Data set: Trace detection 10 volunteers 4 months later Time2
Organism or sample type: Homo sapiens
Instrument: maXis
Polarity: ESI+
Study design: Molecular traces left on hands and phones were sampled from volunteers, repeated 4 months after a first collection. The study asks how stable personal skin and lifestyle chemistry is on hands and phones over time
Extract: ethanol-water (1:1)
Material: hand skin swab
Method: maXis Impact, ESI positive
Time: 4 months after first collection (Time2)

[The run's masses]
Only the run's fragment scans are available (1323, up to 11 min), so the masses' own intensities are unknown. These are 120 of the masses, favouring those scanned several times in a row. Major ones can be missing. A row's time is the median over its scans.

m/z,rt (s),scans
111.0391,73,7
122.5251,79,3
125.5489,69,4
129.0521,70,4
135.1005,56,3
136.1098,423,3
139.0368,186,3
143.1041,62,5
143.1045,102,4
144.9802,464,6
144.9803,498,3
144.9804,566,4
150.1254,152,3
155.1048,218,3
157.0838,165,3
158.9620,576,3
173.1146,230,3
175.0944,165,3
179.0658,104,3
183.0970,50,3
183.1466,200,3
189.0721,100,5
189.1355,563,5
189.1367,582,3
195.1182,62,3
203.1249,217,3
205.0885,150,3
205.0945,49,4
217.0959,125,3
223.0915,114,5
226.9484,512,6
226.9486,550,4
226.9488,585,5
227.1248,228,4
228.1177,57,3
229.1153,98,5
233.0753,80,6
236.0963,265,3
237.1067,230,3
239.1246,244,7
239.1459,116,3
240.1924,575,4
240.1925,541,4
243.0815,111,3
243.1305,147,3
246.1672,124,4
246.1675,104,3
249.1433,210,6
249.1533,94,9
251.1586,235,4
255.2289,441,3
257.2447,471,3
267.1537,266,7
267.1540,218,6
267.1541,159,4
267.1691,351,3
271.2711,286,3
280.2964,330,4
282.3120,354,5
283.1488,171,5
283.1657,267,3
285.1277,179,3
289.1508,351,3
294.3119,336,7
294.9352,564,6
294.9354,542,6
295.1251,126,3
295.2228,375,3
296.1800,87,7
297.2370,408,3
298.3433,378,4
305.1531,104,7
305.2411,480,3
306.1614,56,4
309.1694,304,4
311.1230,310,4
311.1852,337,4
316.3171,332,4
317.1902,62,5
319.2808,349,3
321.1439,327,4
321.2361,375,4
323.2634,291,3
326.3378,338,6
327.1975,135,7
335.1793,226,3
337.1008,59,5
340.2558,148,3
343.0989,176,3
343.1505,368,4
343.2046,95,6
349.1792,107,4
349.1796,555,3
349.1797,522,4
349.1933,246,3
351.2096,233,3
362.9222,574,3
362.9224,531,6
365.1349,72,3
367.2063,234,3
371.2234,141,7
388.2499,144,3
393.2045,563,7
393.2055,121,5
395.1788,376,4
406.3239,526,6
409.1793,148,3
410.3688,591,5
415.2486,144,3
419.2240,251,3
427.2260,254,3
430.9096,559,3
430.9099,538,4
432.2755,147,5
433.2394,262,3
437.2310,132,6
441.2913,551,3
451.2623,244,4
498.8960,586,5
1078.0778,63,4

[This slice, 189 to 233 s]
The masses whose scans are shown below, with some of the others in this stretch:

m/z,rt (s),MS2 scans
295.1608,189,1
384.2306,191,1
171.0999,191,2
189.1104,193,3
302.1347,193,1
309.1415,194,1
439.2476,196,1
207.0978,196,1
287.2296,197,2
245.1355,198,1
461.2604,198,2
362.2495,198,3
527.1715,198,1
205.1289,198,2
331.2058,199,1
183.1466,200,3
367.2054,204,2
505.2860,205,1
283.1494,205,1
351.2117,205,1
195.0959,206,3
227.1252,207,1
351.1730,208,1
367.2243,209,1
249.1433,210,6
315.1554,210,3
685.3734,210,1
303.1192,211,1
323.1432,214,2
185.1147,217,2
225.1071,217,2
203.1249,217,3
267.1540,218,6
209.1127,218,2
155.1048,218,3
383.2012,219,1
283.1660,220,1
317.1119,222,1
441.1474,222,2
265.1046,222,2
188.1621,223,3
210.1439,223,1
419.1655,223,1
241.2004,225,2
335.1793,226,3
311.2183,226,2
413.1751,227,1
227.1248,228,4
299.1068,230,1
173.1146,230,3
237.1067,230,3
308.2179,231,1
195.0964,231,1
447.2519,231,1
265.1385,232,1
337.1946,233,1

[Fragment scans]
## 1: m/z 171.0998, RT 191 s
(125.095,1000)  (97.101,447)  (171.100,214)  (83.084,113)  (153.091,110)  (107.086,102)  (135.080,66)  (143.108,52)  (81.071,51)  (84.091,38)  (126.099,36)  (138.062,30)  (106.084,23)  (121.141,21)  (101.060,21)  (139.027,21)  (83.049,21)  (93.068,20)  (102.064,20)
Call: The ion is C9H15O3+. This scan alone may not settle the call. Confidence 0.91.
Structure candidates for C9H14O3 [M+H]+, most likely first:
- 3-butyl-3-methyloxolane-2,5-dione, CCCCC1(C)CC(=O)OC1=O: 4%
- 3,3,4,4-tetramethyloxane-2,6-dione, CC1(C)CC(=O)OC(=O)C1(C)C: 4%
- 3-methyl-3-propyloxane-2,6-dione, CCCC1(C)CCC(=O)OC1=O: 3%
- none of these: 89%
Assigned peaks:
- 171.100 = C9H15O3+ (precursor)
- 153.091 = C9H13O2+ (loss of H2O)
- 143.108 = C8H15O2+ (loss of CO)
- 135.080 = C9H11O+ (loss of 2 H2O)
- 125.095 = C8H13O+ (loss of CH2O2)
- 107.086 = C8H11+ (loss of CH2O2 + H2O)
- 97.101 = C7H13+ (loss of C2H2O3)
- 83.084 = C6H11+ (loss of C3H4O3)
- 81.071 = C6H9+ (loss of C3H6O3)

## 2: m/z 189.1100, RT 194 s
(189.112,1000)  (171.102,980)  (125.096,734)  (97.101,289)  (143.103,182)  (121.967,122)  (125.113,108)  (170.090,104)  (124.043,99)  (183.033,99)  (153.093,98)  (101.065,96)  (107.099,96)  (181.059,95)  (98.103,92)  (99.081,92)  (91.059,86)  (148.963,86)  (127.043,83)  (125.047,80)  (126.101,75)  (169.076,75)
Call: [M+H]+ of C9H16O4; best candidate, uncertain: Azelaic acid, O=C(O)CCCCCCCC(=O)O. This scan alone may not settle the call. Confidence 0.64.
Structure candidates for C9H16O4 [M+H]+, most likely first:
- Azelaic acid, O=C(O)CCCCCCCC(=O)O: 64%
- none of these: 36%
Assigned peaks:
- 189.112 = C9H17O4+ (precursor)
- 171.102 = C9H15O3+ (loss of H2O)
- 125.096 = C8H13O+ (loss of CH2O2 + H2O)
- 99.081 = C6H11O+ (loss of C3H6O3)
- 97.101 = C7H13+ (loss of C2H4O4)

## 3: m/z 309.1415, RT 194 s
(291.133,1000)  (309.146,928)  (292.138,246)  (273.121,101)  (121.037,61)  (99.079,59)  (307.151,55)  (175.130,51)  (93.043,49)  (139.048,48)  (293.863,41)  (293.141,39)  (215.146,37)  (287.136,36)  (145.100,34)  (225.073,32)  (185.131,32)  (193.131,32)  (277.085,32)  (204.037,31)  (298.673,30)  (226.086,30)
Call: Ion C15H21N2O5+, likely [M+H]+ of C15H20N2O5; structure open. This scan alone may not settle the call. Confidence 0.71.
Assigned peaks:
- 309.146 = C15H21N2O5+ (precursor)
- 291.133 = C15H19N2O4+ (loss of H2O)
- 273.121 = C15H17N2O3+ (loss of 2 H2O)
- 139.048 = C6H7N2O2+ (loss of C9H14O3)
- 99.079 = C6H11O+
- 93.043 = C5H5N2+

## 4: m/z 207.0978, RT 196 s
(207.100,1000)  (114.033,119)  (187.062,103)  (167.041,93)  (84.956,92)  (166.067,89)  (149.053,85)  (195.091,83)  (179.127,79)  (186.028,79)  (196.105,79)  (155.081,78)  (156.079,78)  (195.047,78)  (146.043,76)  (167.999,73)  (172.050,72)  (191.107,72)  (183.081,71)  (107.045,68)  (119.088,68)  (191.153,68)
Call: The ion is C10H16NaO3+. This ion alone may not settle the call.

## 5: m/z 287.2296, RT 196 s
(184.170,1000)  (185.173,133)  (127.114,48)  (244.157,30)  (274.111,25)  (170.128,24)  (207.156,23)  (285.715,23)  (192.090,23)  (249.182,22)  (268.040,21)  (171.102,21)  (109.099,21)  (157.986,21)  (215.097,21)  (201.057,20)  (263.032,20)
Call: [M+H]+ of C15H30N2O3, probably carboxymethyl-dimethyl-[3-(octanoylamino)propyl]azanium, CCCCCCCC(=O)NCCC[N+](C)(C)CC(=O)[O-]. This scan alone may not settle the call. Confidence 0.75.
Structure candidates for C15H30N2O3 [M+H]+, most likely first:
- carboxymethyl-dimethyl-[3-(octanoylamino)propyl]azanium, CCCCCCCC(=O)NCCC[N+](C)(C)CC(=O)[O-]: 75%
- none of these: 25%
Assigned peaks:
- 184.170 = C11H22NO+ (loss of C4H9NO2)

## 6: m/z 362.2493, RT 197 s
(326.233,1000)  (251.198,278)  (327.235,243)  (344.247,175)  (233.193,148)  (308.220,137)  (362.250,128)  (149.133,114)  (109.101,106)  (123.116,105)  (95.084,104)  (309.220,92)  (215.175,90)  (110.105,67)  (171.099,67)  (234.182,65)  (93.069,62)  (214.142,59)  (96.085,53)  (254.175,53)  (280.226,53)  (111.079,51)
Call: Best ion formula, uncertain: C18H36NO6+. Confidence 0.76.
Assigned peaks:
- 362.250 = C18H36NO6+ (precursor)
- 326.233 = C18H32NO4+ (loss of 2 H2O)
- 308.220 = C18H30NO3+ (loss of 3 H2O)
- 280.226 = C17H30NO2+
- 251.198 = C16H27O2+
- 214.142 = C11H20NO3+ (loss of C7H16O3)
- 149.133 = C11H17+
- 123.116 = C9H15+
- 111.079 = C7H11O+
- 109.101 = C8H13+
- 95.084 = C7H11+
- 93.069 = C7H9+

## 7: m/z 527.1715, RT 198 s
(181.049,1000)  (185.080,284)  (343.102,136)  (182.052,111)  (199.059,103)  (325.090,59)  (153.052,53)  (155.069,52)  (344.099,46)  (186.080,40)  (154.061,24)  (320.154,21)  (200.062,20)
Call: [M+H]+ of C24H30O13; a weak lead is COc1cc(C(=O)OCC2OC(Oc3cc(OC)c(OC)c(OC)c3)C(O)C(O)C2O)cc(OC)c1O or something close to it. Confidence 0.53.
Structure candidates for C24H30O13 [M+H]+, most likely first:
- COc1cc(C(=O)OCC2OC(Oc3cc(OC)c(OC)c(OC)c3)C(O)C(O)C2O)cc(OC)c1O: 12%
- COc1cc(OC)c(OC2OC(COC(=O)c3cc(OC)c(O)c(OC)c3)C(O)C(O)C2O)c(OC)c1 (in silico): 4%
- none of these: 84%
Assigned peaks:
- 343.102 = C15H19O9+ (loss of C9H12O4)
- 325.090 = C15H17O8+
- 199.059 = C9H11O5+
- 185.080 = C9H13O4+
- 181.049 = C9H9O4+
- 155.069 = C8H11O3+

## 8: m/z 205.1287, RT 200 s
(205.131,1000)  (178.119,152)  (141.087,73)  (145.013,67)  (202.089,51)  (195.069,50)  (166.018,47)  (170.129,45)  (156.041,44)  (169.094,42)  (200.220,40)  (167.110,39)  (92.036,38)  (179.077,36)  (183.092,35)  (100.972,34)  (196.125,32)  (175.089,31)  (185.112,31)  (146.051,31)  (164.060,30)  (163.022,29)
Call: Best ion formula, uncertain: C10H18N2NaO+. This ion alone may not settle the call.

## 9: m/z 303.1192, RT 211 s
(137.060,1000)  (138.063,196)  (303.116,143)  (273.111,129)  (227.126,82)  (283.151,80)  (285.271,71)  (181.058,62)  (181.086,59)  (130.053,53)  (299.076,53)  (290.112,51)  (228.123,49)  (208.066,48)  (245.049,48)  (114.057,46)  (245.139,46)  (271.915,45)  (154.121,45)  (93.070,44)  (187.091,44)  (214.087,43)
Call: Best ion formula, uncertain: C17H19O5+. This scan alone may not settle the call. Confidence 0.72.
Assigned peaks:
- 273.111 = C16H17O4+ (loss of CH2O)
- 181.086 = C10H13O3+ (loss of C7H6O2)
- 137.060 = C8H9O2+ (loss of C9H10O3)
- 93.070 = C7H9+

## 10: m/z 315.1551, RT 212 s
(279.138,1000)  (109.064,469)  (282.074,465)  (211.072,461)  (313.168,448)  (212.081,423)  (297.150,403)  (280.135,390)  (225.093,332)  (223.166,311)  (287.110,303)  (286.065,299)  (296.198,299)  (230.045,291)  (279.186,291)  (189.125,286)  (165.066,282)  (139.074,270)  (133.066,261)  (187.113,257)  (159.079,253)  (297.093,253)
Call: Best ion formula, uncertain: C19H23O4+. This scan alone may not settle the call. Much of the strong signal is not assigned to this ion.

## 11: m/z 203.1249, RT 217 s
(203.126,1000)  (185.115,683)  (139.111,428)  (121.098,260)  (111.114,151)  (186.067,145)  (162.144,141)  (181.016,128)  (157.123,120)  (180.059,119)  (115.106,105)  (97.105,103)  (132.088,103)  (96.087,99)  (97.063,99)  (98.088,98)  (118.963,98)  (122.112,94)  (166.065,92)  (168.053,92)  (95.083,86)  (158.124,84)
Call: Best ion formula, uncertain: C10H19O4+. This scan alone may not settle the call.

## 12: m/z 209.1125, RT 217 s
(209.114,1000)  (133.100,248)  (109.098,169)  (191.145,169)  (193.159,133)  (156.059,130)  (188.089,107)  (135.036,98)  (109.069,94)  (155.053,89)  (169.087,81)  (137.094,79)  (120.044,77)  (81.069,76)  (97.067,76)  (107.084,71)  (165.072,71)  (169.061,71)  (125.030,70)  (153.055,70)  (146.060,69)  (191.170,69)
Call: Best ion formula, uncertain: C10H18NaO3+. This spectrum alone may not be enough to confirm it.

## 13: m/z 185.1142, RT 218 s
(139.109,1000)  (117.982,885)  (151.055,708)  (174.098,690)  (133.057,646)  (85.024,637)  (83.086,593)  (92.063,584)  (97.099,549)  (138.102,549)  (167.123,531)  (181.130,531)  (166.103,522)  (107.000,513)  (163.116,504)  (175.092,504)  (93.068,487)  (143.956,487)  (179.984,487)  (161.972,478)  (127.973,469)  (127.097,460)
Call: Best ion formula, uncertain: C10H17O3+. This scan alone may not settle the call. Much of the strong signal is not assigned to this ion.

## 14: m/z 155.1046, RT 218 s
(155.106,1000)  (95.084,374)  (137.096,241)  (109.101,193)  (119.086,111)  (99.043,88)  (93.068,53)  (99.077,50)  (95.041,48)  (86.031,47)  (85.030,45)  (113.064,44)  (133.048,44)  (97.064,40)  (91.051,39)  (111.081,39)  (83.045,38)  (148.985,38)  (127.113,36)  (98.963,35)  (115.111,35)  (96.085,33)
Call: Ion C9H15O2+, likely [M+H]+ of C9H14O2; structure open. This scan alone may not settle the call. Confidence 0.75.
Structure candidates for C9H14O2 [M+H]+, most likely first:
- 5-pent-1-enyloxolan-2-one, CCCC=CC1CCC(=O)O1: 11%
- 5-(3-methylbut-1-enyl)oxolan-2-one, CC(C)C=CC1CCC(=O)O1: 3%
- none of these: 86%
Assigned peaks:
- 155.106 = C9H15O2+ (precursor)
- 137.096 = C9H13O+ (loss of H2O)
- 127.113 = C8H15O+ (loss of CO)
- 119.086 = C9H11+ (loss of 2 H2O)
- 111.081 = C7H11O+ (loss of C2H4O)
- 109.101 = C8H13+ (loss of CH2O2)
- 99.043 = C5H7O2+ (loss of C4H8)
- 97.064 = C6H9O+ (loss of C3H6O)
- 95.084 = C7H11+ (loss of C2H4O2)
- 85.030 = C4H5O2+ (loss of C5H10)

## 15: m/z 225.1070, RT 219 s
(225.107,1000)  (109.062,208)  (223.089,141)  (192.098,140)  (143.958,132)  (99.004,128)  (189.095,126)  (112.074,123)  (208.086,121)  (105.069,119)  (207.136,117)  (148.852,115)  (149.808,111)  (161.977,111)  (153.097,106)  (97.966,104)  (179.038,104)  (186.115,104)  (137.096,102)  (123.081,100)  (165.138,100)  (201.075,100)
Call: Best ion formula, uncertain: C10H18NaO4+. This ion alone may not settle the call.

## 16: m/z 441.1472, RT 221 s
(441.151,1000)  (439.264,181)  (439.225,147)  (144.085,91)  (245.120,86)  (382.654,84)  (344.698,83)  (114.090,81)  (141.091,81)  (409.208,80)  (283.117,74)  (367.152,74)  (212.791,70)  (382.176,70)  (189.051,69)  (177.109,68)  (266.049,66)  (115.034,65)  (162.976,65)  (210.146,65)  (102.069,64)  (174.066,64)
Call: Best ion formula, uncertain: C22H26NaO8+. This ion alone may not settle the call.

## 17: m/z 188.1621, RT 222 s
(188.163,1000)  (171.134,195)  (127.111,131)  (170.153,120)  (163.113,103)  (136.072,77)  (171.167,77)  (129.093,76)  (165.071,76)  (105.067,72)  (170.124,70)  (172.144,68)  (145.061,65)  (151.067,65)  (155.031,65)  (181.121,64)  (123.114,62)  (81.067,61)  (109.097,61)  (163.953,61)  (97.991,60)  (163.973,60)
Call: Best ion formula, uncertain: C10H22NO2+. This scan alone may not settle the call.

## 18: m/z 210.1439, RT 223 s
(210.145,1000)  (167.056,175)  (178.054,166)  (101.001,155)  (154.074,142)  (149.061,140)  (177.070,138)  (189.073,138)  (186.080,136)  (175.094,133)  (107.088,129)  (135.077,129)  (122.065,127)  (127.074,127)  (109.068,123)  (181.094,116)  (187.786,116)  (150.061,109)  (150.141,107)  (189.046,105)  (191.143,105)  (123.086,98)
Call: Best ion formula, uncertain: C10H21NNaO2+. This ion alone may not settle the call. Much of the strong signal is not assigned to this ion.

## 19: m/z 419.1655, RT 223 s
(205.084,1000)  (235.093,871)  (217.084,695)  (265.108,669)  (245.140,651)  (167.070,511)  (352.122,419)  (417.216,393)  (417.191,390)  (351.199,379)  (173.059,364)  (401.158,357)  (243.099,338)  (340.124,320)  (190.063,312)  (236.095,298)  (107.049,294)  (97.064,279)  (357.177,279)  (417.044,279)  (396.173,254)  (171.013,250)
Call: [M+H]+ of C22H26O8; best candidate, uncertain: syringaresinol, COc1cc(C2OCC3C(c4cc(OC)c(O)c(OC)c4)OCC23)cc(OC)c1O. Confidence 0.58.
Structure candidates for C22H26O8 [M+H]+, most likely first:
- syringaresinol, COc1cc(C2OCC3C(c4cc(OC)c(O)c(OC)c4)OCC23)cc(OC)c1O: 58%
- none of these: 42%
Assigned peaks:
- 401.158 = C22H25O7+ (loss of H2O)
- 265.108 = C14H17O5+ (loss of C8H10O3)
- 245.140 = C12H21O5+ (loss of C10H6O3)
- 243.099 = C15H15O3+ (loss of C7H12O5)
- 217.084 = C13H13O3+
- 205.084 = C12H13O3+
- 173.059 = C11H9O2+
- 167.070 = C9H11O3+
- 107.049 = C7H7O+
- 97.064 = C6H9O+

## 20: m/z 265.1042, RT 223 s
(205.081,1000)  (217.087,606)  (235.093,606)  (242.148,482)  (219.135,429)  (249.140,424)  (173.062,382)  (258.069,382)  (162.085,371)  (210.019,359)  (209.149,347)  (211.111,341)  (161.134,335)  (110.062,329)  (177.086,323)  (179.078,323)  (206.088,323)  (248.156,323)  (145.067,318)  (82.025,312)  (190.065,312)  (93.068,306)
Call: The ion is C14H17O5+. This scan alone may not settle the call. Much of the strong signal is not assigned to this ion.

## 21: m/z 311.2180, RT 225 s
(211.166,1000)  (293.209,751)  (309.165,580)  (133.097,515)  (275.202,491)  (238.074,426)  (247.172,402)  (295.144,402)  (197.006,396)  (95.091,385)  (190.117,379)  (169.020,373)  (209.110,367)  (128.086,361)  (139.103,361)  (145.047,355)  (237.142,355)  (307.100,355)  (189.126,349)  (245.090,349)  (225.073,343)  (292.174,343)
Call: Best ion formula, uncertain: C18H31O4+. This scan alone may not settle the call. Much of the strong signal is not assigned to this ion.

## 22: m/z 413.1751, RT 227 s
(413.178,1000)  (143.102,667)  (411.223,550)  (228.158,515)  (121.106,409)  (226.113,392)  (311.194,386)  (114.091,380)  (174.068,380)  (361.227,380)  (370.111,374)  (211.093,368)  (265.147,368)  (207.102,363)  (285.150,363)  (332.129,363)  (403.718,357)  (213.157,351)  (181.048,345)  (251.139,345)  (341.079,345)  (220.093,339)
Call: The ion is C18H30NaO9+. This ion alone may not settle the call. Much of the strong signal is not assigned to this ion.

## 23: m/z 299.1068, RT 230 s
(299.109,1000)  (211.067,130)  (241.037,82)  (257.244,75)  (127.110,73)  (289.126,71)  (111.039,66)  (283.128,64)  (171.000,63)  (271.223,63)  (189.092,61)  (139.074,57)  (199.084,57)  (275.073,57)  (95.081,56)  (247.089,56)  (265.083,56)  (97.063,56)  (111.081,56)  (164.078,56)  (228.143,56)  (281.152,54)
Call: Best ion formula, uncertain: C12H20NaO7+. This ion alone may not settle the call.

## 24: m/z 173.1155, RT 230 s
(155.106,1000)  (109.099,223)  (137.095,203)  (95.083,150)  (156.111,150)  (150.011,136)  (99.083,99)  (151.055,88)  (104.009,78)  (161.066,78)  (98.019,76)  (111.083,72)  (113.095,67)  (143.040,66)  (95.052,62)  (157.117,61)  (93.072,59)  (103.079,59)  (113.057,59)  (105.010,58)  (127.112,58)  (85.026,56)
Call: Best ion formula, uncertain: C9H17O3+. Confidence 0.79.
Assigned peaks:
- 155.106 = C9H15O2+ (loss of H2O)
- 137.095 = C9H13O+ (loss of 2 H2O)
- 127.112 = C8H15O+ (loss of CH2O2)
- 113.095 = C7H13O+ (loss of C2H4O2)
- 109.099 = C8H13+ (loss of CH2O2 + H2O)

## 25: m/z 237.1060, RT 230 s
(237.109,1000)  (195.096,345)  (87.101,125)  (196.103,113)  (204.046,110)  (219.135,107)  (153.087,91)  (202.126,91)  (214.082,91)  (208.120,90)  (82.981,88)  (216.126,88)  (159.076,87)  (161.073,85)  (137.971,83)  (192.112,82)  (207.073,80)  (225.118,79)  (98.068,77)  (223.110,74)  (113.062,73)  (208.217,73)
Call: Best ion formula, uncertain: C11H18NaO4+. This ion alone may not settle the call.

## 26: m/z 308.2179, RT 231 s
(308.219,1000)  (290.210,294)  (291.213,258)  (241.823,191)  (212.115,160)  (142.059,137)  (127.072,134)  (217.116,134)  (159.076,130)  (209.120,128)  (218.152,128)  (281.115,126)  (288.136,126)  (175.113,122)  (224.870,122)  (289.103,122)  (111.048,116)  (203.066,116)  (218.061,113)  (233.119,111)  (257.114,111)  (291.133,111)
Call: Best ion formula, uncertain: C18H30NO3+. This scan alone may not settle the call. Much of the strong signal is not assigned to this ion.

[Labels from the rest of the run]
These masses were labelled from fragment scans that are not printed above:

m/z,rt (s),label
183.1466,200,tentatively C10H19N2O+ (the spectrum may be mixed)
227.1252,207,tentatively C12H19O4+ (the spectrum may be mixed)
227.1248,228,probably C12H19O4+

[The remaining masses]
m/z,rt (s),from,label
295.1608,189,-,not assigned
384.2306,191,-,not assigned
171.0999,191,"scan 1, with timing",probably [M+H-H2O]+ of the molecule that gives 189.1104 (tentatively Azelaic acid)
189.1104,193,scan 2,"tentatively Azelaic acid, C9H16O4 [M+H]+"
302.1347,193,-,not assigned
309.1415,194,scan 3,probably C15H20N2O5 [M+H]+
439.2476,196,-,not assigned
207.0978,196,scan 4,probably C10H16NaO3+
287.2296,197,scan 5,"likely carboxymethyl-dimethyl-[3-(octanoylamino)propyl]azanium, C15H30N2O3 [M+H]+, usually a lab contaminant"
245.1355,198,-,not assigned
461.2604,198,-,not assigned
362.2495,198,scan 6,tentatively C18H36NO6+
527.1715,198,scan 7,"tentatively COc1cc(C(=O)OCC2OC(Oc3cc(OC)c(OC)c(OC)c3)C(O)C(O)C2O)cc(OC)c1O or an isomer, C24H30O13 [M+H]+"
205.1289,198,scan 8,tentatively C10H18N2NaO+
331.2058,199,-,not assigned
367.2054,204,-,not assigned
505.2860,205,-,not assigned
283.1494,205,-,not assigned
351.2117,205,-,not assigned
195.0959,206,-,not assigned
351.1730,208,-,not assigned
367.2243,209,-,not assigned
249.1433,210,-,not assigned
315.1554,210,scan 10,tentatively C19H23O4+ (the spectrum may be mixed)
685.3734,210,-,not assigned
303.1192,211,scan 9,tentatively C17H19O5+
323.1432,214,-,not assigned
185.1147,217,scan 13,tentatively C10H17O3+ (the spectrum may be mixed)
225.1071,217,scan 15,tentatively C10H18NaO4+
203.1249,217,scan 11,tentatively C10H19O4+
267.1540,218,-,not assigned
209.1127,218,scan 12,tentatively C10H18NaO3+
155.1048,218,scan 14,probably C9H14O2 [M+H]+
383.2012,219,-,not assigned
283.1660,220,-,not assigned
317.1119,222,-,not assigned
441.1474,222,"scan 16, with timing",probably [M+Na]+ of the molecule that gives 419.1655 (tentatively syringaresinol)
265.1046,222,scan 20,probably C14H17O5+ (the spectrum may be mixed)
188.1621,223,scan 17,tentatively C10H22NO2+
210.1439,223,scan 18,tentatively C10H21NNaO2+ (the spectrum may be mixed)
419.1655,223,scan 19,"tentatively syringaresinol, C22H26O8 [M+H]+"
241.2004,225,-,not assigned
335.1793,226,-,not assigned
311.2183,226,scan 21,tentatively C18H31O4+ (the spectrum may be mixed)
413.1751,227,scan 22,probably C18H30NaO9+ (the spectrum may be mixed)
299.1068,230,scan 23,tentatively C12H20NaO7+
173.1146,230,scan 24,tentatively C9H17O3+
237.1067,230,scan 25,tentatively C11H18NaO4+
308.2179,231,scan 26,tentatively C18H30NO3+ (the spectrum may be mixed)
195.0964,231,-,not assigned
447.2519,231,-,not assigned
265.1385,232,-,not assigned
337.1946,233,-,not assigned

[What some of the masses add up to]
- At 193 s, 2 masses probably come from one molecule, tentatively Azelaic acid (C9H16O4): 189.1104 [M+H]+ and 171.0999 [M+H-H2O]+.
- At 223 s, 2 masses probably come from one molecule, tentatively syringaresinol (C22H26O8): 419.1655 [M+H]+ and 441.1474 [M+Na]+.